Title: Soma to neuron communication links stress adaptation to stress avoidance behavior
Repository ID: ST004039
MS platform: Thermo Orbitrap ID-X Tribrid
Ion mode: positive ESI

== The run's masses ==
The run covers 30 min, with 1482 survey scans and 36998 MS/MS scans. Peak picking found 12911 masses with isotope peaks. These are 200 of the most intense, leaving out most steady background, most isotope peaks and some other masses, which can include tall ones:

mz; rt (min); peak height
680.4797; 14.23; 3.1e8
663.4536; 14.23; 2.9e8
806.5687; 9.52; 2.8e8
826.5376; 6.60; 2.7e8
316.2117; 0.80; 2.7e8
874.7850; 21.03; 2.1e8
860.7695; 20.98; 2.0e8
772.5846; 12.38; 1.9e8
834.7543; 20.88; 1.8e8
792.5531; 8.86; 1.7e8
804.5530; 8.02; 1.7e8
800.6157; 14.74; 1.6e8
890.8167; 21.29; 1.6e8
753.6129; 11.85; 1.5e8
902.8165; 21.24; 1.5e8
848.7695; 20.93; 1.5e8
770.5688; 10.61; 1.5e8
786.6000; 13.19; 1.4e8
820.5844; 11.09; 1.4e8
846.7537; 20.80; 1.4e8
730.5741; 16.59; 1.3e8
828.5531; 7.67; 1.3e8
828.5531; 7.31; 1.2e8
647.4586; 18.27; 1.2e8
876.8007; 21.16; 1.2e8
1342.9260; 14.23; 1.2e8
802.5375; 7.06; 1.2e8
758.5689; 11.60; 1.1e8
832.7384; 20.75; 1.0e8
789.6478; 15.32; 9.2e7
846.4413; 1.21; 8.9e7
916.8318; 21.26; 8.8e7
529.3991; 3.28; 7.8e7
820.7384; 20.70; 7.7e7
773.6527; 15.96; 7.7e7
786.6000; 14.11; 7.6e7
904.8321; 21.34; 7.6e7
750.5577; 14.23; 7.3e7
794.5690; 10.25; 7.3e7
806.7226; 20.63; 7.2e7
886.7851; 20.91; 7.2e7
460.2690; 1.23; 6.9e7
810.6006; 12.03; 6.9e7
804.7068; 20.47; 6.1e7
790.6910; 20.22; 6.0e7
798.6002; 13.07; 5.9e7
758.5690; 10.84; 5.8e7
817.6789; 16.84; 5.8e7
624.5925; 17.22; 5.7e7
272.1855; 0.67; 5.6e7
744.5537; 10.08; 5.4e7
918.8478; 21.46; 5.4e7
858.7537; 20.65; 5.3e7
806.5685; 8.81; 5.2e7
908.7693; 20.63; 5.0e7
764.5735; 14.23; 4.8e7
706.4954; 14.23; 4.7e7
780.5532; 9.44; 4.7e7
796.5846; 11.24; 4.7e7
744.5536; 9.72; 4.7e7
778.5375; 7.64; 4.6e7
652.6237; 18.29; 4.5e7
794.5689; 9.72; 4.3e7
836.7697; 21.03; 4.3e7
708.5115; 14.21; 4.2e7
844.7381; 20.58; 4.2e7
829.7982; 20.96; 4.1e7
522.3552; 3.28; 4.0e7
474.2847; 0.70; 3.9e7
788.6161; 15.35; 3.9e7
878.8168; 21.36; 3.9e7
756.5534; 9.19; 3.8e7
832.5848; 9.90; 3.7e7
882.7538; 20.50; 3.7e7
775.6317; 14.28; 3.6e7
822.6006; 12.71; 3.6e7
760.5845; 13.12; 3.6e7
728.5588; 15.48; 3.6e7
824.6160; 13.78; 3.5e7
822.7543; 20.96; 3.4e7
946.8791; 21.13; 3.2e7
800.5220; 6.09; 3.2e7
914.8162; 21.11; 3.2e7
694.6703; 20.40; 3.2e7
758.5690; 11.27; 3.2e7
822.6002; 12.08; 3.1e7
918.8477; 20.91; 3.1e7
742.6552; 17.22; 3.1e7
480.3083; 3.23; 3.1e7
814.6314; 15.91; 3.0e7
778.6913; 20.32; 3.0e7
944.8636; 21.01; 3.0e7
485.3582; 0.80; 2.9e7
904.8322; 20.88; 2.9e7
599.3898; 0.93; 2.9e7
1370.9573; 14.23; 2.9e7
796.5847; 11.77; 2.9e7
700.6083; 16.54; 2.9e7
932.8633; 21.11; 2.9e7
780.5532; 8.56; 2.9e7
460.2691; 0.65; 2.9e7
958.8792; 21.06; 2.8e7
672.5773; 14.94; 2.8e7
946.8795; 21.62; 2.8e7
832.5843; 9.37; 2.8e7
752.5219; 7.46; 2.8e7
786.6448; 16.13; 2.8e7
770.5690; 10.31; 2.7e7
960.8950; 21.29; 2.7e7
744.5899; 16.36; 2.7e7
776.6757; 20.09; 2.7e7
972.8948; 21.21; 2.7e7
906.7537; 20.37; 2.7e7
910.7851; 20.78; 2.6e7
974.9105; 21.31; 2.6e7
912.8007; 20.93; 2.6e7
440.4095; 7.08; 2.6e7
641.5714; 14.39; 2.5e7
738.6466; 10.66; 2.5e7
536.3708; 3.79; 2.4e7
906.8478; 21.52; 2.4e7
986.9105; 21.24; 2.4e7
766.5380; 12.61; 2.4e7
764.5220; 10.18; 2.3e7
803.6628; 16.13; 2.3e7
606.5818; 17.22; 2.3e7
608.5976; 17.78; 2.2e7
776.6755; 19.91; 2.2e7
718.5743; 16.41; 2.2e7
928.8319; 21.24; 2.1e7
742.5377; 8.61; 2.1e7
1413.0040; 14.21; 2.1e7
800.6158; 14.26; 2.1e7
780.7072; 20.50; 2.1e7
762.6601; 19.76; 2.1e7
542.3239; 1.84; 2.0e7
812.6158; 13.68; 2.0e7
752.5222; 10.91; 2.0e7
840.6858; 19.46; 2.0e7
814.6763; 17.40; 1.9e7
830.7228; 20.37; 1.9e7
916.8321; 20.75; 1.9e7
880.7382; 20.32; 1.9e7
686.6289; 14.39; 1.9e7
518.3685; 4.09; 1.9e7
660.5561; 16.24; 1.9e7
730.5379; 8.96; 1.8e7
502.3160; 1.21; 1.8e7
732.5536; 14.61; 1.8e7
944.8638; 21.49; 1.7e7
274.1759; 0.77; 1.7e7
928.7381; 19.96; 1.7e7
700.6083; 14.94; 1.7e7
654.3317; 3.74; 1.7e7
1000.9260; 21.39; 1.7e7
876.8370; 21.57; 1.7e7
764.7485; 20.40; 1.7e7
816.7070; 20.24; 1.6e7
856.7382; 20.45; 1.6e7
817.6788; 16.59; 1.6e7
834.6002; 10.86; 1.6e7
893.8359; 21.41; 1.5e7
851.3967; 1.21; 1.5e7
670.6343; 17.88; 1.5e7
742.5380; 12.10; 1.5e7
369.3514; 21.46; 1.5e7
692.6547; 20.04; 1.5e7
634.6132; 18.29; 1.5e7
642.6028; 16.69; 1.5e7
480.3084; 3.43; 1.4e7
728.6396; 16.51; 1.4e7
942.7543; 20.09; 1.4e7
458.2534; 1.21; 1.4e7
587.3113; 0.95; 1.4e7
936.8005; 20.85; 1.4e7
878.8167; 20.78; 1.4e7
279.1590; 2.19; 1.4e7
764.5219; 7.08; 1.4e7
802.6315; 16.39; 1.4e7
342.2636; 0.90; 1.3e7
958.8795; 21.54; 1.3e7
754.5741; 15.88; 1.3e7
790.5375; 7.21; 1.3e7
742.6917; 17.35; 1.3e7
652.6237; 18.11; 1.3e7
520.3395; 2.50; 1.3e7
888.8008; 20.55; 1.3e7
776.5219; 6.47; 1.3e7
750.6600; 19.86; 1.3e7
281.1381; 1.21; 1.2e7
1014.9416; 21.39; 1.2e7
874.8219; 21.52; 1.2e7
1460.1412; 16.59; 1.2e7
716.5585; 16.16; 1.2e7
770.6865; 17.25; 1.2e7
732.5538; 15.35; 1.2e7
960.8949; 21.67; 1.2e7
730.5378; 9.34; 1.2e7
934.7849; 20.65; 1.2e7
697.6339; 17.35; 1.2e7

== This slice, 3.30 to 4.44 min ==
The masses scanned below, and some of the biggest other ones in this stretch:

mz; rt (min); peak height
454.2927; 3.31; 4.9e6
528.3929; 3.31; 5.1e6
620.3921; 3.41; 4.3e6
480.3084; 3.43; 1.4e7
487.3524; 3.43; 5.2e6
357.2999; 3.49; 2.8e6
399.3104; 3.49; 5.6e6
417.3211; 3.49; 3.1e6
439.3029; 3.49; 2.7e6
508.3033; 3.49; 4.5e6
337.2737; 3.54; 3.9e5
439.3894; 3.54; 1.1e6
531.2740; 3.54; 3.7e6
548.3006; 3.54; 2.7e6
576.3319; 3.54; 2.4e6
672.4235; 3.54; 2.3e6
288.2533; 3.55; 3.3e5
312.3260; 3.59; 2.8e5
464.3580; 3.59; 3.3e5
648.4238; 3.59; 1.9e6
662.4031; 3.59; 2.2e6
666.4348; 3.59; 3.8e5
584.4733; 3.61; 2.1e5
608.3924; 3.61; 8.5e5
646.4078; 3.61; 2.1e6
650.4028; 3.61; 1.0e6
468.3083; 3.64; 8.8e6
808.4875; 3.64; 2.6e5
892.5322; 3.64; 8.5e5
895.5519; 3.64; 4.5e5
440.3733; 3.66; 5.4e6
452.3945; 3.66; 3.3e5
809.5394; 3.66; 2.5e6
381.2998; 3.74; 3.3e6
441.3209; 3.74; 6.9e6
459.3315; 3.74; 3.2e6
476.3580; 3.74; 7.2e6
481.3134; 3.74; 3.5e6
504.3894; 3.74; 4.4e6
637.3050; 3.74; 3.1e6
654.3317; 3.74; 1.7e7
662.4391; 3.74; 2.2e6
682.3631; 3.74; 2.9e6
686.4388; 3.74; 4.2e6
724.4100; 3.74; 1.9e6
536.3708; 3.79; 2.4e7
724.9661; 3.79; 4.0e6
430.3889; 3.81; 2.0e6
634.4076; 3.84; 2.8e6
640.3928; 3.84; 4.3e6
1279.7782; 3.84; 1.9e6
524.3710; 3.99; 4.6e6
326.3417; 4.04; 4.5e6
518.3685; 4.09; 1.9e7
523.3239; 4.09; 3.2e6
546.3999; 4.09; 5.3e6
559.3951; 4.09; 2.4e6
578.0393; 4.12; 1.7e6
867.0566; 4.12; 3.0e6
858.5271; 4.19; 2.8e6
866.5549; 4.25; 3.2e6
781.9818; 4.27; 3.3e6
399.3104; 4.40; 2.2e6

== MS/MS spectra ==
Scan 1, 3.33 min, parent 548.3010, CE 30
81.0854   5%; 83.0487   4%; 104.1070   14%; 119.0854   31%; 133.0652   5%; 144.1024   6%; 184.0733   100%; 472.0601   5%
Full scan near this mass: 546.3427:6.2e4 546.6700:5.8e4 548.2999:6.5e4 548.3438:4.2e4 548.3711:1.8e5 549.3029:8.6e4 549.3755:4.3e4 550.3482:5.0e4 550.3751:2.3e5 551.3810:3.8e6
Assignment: By mass alone: 119.0854 C9H11+, 104.1070 C5H14NO+. The spectrum may be mixed.

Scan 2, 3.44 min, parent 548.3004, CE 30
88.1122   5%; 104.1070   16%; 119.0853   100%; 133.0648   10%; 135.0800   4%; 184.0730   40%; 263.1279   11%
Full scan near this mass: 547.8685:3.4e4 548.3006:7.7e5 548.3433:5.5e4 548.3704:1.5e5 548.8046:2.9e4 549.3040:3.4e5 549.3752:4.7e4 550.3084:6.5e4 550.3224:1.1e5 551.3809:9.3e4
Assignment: Candidate ion formulas, none certain: C33H42NO6+, score 0.84. Under C33H42NO6+: assigned product ions: 263.1279 C15H19O4+, 135.0800 C9H11O+, 133.0648 C9H9O+, 119.0853 C9H11+, 104.1070 C5H14NO+, 88.1122 C5H14N+.

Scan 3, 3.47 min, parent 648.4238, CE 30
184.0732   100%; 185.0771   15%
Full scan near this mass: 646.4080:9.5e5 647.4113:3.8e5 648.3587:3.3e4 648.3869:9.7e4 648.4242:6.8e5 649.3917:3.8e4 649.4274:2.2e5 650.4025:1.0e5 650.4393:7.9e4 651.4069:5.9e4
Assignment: Tentative composition C33H63NO9P+.
Fragment ions: m/z 184.0732 C5H15NO4P+

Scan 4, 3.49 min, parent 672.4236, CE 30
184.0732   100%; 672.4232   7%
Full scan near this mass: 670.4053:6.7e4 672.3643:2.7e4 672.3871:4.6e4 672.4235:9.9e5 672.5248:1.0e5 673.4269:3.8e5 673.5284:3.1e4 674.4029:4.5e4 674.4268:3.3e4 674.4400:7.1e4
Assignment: Likely formula C35H62NO9P ([M+H]+, ion C35H63NO9P+). Estimated probability 0.85.
Fragment ions: m/z 184.0732 C5H15NO4P+ | m/z 672.4232 C35H63NO9P+ precursor

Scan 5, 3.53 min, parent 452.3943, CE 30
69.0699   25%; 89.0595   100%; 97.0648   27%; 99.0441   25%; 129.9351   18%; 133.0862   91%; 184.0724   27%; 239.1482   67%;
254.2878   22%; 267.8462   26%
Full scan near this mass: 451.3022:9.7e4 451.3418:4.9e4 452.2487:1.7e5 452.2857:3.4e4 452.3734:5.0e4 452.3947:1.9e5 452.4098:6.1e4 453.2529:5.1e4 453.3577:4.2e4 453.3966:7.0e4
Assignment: Likely formula C24H50O6 ([M+NH4]+, ion C24H54NO6+). Estimated probability 0.92.
Fragment ions: m/z 69.0699 C5H9+ | m/z 97.0648 C6H9O+ | m/z 99.0441 C5H7O2+ | m/z 239.1482 C10H23O6+

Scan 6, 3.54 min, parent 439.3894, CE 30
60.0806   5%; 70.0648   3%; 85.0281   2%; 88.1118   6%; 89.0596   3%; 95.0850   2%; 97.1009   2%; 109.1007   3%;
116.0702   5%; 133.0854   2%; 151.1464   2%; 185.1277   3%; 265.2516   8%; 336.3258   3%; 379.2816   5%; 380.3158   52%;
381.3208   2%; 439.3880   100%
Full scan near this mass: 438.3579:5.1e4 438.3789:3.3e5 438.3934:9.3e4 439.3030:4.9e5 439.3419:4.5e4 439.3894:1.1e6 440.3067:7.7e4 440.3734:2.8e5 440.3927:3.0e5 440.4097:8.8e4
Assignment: Composition C26H51N2O3+; not identified further. Estimated probability 0.93.
Fragment ions: m/z 60.0806 C3H10N+ | m/z 70.0648 C4H8N+ | m/z 85.0281 C4H5O2+ | m/z 88.1118 C5H14N+ | m/z 95.0850 C7H11+ | m/z 97.1009 C7H13+ | m/z 109.1007 C8H13+ | m/z 116.0702 C5H10NO2+ | m/z 185.1277 C9H17N2O2+ | m/z 265.2516 C18H33O+ | m/z 336.3258 C22H42NO+ | m/z 380.3158 C23H42NO3+ (loss of C3H9N) | m/z 439.3880 C26H51N2O3+ precursor

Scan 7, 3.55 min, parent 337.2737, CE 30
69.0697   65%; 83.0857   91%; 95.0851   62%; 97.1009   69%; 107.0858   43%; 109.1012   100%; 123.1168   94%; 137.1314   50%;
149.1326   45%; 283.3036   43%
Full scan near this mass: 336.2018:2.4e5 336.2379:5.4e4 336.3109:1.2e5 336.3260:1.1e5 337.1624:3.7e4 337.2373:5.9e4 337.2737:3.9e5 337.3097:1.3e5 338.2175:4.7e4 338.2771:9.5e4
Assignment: Composition C21H37O3+; not identified further. May be an in-source fragment. Estimated probability 0.98.
Fragment ions: m/z 69.0697 C5H9+ | m/z 83.0857 C6H11+ | m/z 95.0851 C7H11+ | m/z 97.1009 C7H13+ | m/z 107.0858 C8H11+ | m/z 109.1012 C8H13+ | m/z 123.1168 C9H15+ | m/z 137.1314 C10H17+ | m/z 149.1326 C11H17+

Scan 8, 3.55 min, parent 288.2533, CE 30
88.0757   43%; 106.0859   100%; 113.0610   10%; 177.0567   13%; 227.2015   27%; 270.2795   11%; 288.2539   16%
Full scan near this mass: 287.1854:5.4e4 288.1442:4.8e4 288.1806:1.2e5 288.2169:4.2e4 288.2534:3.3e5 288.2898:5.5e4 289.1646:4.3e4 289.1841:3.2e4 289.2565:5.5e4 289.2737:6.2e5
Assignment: Lauryl diethanolamide, CCCCCCCCCCCC(=O)N(CCO)CCO or a close isomer (C16H33NO3, [M+H]+). Estimated probability 0.98.
Fragment ions: m/z 88.0757 C4H10NO+ | m/z 106.0859 C4H12NO2+ | m/z 288.2539 C16H34NO3+ precursor
Candidates for C16H33NO3 [M+H]+, with the chance of each: Lauryl diethanolamide, CCCCCCCCCCCC(=O)N(CCO)CCO (16%) | something else (84%)

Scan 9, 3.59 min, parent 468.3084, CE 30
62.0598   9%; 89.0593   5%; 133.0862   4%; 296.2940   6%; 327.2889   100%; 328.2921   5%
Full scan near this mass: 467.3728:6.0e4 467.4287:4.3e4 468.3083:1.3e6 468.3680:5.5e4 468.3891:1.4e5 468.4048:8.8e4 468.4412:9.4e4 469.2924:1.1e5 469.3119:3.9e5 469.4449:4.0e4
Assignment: Fragments are those of a lysophosphatidylethanolamine. Mass fits LPE 17:0, C22H46NO7P, as [M+H]+.
Fragment ions: m/z 62.0598 C2H8NO+ | m/z 89.0593 C4H9O2+ | m/z 133.0862 C6H13O3+ | m/z 296.2940 C19H38NO+ | m/z 327.2889 C20H39O3+

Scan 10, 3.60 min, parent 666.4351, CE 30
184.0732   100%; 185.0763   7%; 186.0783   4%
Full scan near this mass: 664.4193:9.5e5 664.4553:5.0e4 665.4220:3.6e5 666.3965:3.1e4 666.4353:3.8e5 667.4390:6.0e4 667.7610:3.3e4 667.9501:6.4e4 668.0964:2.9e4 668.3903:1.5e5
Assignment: Likely the lipid PC 25:1;O2 (C33H64NO10P, [M+H]+). Estimated probability 0.82.
Fragment ions: m/z 184.0732 C5H15NO4P+

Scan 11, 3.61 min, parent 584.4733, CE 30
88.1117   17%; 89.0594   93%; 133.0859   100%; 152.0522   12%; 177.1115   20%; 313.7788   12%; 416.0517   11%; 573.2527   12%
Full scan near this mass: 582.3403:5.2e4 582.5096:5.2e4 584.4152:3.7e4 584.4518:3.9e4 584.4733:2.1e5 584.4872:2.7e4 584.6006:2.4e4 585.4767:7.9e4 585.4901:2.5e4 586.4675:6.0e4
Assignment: [M+NH4]+ of C30H62O9; a weak lead is CCCCCCCCCCCCCCOCCOCCOCCOCCOCCOCCOCCOCCO or something close to it. Estimated probability 0.58.
Fragment ions: m/z 89.0594 C4H9O2+ | m/z 133.0859 C6H13O3+ | m/z 177.1115 C8H17O4+

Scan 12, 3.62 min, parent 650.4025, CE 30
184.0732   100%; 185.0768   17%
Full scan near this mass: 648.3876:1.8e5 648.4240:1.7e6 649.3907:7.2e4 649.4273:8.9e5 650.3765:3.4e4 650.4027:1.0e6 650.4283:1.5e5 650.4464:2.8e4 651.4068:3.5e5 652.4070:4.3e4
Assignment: Composition C32H61NO10P+; not identified further. Estimated probability 0.99. Likely class: Glycerophospholipids.
Fragment ions: m/z 184.0732 C5H15NO4P+

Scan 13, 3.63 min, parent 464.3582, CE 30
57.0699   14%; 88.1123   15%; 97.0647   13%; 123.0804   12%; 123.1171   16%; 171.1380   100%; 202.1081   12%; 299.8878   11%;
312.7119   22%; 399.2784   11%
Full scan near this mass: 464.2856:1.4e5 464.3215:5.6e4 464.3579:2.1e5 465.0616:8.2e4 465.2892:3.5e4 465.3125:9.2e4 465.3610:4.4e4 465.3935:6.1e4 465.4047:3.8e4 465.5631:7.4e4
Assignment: [M+NH4]+ of C24H46O7; a weak lead is Tetraethylene glycol di(2-ethylhexanoate), CCCCC(CC)C(=O)OCCOCCOCCOCCOC(=O)C(CC)CCCC or something close to it. Estimated probability 0.52. The spectrum may be mixed.
Fragment ions: m/z 57.0699 C4H9+ | m/z 97.0647 C6H9O+ | m/z 123.0804 C8H11O+ | m/z 123.1171 C9H15+ | m/z 171.1380 C10H19O2+
Candidates for C24H46O7 [M+NH4]+, with the chance of each: Tetraethylene glycol di(2-ethylhexanoate), CCCCC(CC)C(=O)OCCOCCOCCOCCOC(=O)C(CC)CCCC (23%) | something else (77%)

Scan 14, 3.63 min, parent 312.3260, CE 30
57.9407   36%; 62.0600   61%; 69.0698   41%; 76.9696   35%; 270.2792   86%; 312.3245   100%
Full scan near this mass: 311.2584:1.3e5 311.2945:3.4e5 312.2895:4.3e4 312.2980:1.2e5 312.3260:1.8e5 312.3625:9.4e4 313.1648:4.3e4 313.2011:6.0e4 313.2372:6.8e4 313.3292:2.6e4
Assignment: Composition C20H42NO+; not identified further. Estimated probability 0.96.
Fragment ions: m/z 62.0600 C2H8NO+ | m/z 69.0698 C5H9+ | m/z 270.2792 C17H36NO+ (loss of C3H6) | m/z 312.3245 C20H42NO+ precursor

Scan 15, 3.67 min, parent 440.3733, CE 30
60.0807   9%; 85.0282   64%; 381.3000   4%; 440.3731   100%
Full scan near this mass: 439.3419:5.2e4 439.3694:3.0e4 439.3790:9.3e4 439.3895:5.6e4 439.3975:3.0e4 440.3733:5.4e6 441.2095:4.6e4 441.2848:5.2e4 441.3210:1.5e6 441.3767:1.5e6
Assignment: CAR 19:1, C26H49NO4, [M+H]+; acylcarnitine by its class-specific fragments.
Fragment ions: m/z 60.0807 C3H10N+ | m/z 85.0282 C4H5O2+ | m/z 381.3000 C23H41O4+ (loss of C3H9N) | m/z 440.3731 C26H50NO4+ precursor

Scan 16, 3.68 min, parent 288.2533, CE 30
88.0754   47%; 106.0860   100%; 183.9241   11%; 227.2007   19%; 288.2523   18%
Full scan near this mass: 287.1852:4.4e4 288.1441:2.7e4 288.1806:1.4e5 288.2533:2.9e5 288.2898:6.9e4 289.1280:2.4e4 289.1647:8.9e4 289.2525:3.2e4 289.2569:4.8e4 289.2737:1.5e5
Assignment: Lauryl diethanolamide, CCCCCCCCCCCC(=O)N(CCO)CCO or a close isomer (C16H33NO3, [M+H]+). Estimated probability 0.99.
Fragment ions: m/z 88.0754 C4H10NO+ | m/z 106.0860 C4H12NO2+ | m/z 227.2007 C14H27O2+ (loss of C2H7NO) | m/z 288.2523 C16H34NO3+ precursor
Candidates for C16H33NO3 [M+H]+, with the chance of each: Lauryl diethanolamide, CCCCCCCCCCCC(=O)N(CCO)CCO (16%) | something else (84%)

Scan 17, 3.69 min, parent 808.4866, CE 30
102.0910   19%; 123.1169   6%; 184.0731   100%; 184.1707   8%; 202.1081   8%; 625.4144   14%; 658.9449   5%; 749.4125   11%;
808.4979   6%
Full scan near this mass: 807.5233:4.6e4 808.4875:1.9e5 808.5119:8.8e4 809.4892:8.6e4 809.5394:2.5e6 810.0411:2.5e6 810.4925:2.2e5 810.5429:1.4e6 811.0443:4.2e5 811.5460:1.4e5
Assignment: Losses from the precursor: C3H9N to 749.4125. By mass alone: 123.1169 C9H15+, 102.0910 C5H12NO+.

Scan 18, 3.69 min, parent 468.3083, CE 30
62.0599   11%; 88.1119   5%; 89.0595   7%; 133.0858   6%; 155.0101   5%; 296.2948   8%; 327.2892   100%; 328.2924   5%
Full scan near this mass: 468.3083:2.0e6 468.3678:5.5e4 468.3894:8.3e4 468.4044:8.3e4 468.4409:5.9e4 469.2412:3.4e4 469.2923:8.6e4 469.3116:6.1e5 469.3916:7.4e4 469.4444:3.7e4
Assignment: Fragments are those of a lysophosphatidylethanolamine. Mass fits LPE 17:0, C22H46NO7P, as [M+H]+.
Fragment ions: m/z 62.0599 C2H8NO+ | m/z 88.1119 C5H14N+ | m/z 89.0595 C4H9O2+ | m/z 133.0858 C6H13O3+ | m/z 155.0101 C3H8O5P+ | m/z 296.2948 C19H38NO+ | m/z 327.2892 C20H39O3+

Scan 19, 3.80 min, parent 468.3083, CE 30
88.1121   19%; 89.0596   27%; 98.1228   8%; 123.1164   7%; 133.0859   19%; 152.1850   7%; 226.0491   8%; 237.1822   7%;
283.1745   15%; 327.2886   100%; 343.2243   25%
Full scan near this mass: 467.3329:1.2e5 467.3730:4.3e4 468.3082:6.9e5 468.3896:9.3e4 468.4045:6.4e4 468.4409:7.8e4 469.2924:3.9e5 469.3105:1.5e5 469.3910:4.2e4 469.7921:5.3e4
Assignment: [M+H]+ of LPE 17:0, C22H46NO7P (rule-based lipid annotation). Branching and the place of the chain on the backbone are not determined.
Fragment ions: m/z 88.1121 C5H14N+ | m/z 89.0596 C4H9O2+ | m/z 123.1164 C9H15+ | m/z 133.0859 C6H13O3+ | m/z 327.2886 C20H39O3+ | m/z 343.2243 C15H36O6P+

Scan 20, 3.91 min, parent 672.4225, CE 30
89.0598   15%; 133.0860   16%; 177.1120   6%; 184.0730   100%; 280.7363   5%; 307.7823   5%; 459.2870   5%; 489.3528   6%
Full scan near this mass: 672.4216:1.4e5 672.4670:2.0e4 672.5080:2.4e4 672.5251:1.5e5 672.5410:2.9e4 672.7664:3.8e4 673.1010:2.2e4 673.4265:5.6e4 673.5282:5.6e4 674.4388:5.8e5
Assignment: Composition C33H64NNaO9P+; not identified further. Estimated probability 0.94. Likely class: Glycerophospholipids. Another ion of the same compound would help confirm this.
Fragment ions: m/z 459.2870 C24H44O6P+ | m/z 489.3528 C28H50NaO5+

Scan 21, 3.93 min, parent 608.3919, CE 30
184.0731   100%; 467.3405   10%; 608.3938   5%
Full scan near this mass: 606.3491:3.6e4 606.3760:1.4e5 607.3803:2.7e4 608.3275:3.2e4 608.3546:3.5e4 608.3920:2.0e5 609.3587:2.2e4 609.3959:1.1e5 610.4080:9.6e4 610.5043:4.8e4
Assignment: Composition C30H59NO9P+; not identified further. Estimated probability 0.96.
Fragment ions: m/z 184.0731 C5H15NO4P+ | m/z 608.3938 C30H59NO9P+ precursor

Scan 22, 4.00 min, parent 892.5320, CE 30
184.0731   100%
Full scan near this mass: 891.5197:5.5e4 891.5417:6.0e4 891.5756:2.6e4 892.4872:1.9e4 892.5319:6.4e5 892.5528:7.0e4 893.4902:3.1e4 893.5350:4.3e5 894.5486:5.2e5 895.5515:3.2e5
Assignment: Tentative composition C46H80NNaO12P+. Another ion of the same compound would help confirm this. Estimated probability 0.75.

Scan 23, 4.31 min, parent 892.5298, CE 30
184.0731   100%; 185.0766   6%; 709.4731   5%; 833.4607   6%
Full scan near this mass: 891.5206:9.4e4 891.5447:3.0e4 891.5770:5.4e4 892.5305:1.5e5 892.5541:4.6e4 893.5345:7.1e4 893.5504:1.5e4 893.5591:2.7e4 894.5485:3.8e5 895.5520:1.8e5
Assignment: Tentative composition C46H80NNaO12P+. Another ion of the same compound would help confirm this. Estimated probability 0.81.

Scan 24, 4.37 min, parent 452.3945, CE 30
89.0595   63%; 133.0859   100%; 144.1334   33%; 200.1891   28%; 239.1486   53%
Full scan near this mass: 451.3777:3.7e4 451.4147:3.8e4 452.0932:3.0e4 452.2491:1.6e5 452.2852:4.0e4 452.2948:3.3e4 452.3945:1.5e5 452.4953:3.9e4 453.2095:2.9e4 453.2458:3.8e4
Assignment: Likely formula C24H50O6 ([M+NH4]+, ion C24H54NO6+). Estimated probability 0.71. The spectrum may be mixed.
Fragment ions: m/z 239.1486 C10H23O6+
Candidates for C24H50O6 [M+NH4]+, with the chance of each: CCCCCCCCCCCCCCOCCOCCOCCOCCOCCO (26%) | something else (74%)

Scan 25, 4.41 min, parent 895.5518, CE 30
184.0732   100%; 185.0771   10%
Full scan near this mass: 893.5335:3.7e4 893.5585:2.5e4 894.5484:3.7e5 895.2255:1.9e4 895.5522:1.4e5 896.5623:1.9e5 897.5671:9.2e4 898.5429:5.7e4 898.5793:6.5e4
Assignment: Tentative composition C48H81NO12P+. The selected precursor is its M+1 isotope peak. Estimated probability 0.71.

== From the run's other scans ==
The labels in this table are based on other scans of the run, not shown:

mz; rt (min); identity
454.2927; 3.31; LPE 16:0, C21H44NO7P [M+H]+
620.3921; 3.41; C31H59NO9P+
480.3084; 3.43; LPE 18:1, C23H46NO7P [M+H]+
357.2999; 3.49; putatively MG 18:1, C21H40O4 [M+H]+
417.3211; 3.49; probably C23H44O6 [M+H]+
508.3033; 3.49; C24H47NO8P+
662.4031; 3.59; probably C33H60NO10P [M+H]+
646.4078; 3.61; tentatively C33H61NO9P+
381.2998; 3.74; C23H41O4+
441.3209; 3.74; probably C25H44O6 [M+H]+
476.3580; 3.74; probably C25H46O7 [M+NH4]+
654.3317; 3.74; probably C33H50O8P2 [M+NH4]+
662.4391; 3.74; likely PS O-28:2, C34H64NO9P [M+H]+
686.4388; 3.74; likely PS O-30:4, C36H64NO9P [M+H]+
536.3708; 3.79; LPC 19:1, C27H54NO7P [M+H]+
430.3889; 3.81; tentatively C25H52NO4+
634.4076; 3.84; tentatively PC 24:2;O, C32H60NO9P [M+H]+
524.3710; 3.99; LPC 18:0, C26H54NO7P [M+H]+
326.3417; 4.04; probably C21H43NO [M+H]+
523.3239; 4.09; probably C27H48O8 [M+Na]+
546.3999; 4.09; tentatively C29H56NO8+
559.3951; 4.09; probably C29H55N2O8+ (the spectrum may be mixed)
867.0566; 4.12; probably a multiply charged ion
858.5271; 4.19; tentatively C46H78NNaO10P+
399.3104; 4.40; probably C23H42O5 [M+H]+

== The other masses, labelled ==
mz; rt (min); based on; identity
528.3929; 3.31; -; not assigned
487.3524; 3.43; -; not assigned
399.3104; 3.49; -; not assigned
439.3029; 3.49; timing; probably [M+Na]+ of the molecule that gives 417.3211 (C23H44O6)
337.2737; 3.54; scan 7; C21H37O3+
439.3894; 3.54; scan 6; C26H51N2O3+
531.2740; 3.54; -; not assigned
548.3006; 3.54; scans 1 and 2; not assigned
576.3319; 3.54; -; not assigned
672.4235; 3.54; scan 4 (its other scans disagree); probably C35H62NO9P [M+H]+
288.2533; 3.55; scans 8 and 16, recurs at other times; Lauryl diethanolamide or an isomer, C16H33NO3 [M+H]+, usually a lab contaminant (perhaps background, or a peak's tail)
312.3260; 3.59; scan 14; C20H42NO+
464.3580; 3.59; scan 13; tentatively Tetraethylene glycol di(2-ethylhexanoate) or an isomer, C24H46O7 [M+NH4]+ (the spectrum may be mixed), usually a lab contaminant
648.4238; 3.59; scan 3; tentatively C33H63NO9P+
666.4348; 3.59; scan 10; likely PC 25:1;O2, C33H64NO10P [M+H]+
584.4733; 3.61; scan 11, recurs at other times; tentatively CCCCCCCCCCCCCCOCCOCCOCCOCCOCCOCCOCCOCCO or an isomer, C30H62O9 [M+NH4]+, usually a lab contaminant (perhaps background, or a peak's tail)
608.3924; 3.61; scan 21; C30H59NO9P+
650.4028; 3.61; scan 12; C32H61NO10P+
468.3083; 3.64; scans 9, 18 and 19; LPE 17:0, C22H46NO7P [M+H]+
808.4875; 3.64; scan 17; not assigned
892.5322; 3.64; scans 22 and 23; tentatively C46H80NNaO12P+
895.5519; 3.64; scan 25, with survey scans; probably an isotope peak of 894.5485
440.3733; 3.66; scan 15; CAR 19:1, C26H49NO4 [M+H]+
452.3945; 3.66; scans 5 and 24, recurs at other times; probably C24H50O6 [M+NH4]+ (perhaps background, or a peak's tail)
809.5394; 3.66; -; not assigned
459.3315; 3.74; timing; probably [M+H]+ of the molecule that gives 476.3580 (C25H46O7)
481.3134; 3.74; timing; probably [M+Na]+ of the molecule that gives 476.3580 (C25H46O7)
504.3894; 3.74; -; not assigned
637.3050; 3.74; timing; probably [M+H]+ of the molecule that gives 654.3317 (C33H50O8P2)
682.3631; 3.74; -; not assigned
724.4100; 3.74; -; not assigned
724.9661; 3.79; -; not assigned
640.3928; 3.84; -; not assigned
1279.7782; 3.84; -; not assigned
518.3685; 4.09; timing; probably [M+NH4]+ of the molecule that gives 523.3239 (C27H48O8)
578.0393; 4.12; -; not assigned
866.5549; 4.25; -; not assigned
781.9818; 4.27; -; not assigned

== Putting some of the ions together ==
- At 3.49 min, 2 masses probably come from one molecule, C23H44O6: 417.3211 [M+H]+ and 439.3029 [M+Na]+.
- At 3.74 min, 2 masses probably come from one molecule, C33H50O8P2: 654.3317 [M+NH4]+ and 637.3050 [M+H]+.
- At 3.74 min, 3 masses probably come from one molecule, C25H46O7: 476.3580 [M+NH4]+, 459.3315 [M+H]+ and 481.3134 [M+Na]+.
- At 4.09 min, 2 masses probably come from one molecule, C27H48O8: 523.3239 [M+Na]+ and 518.3685 [M+NH4]+.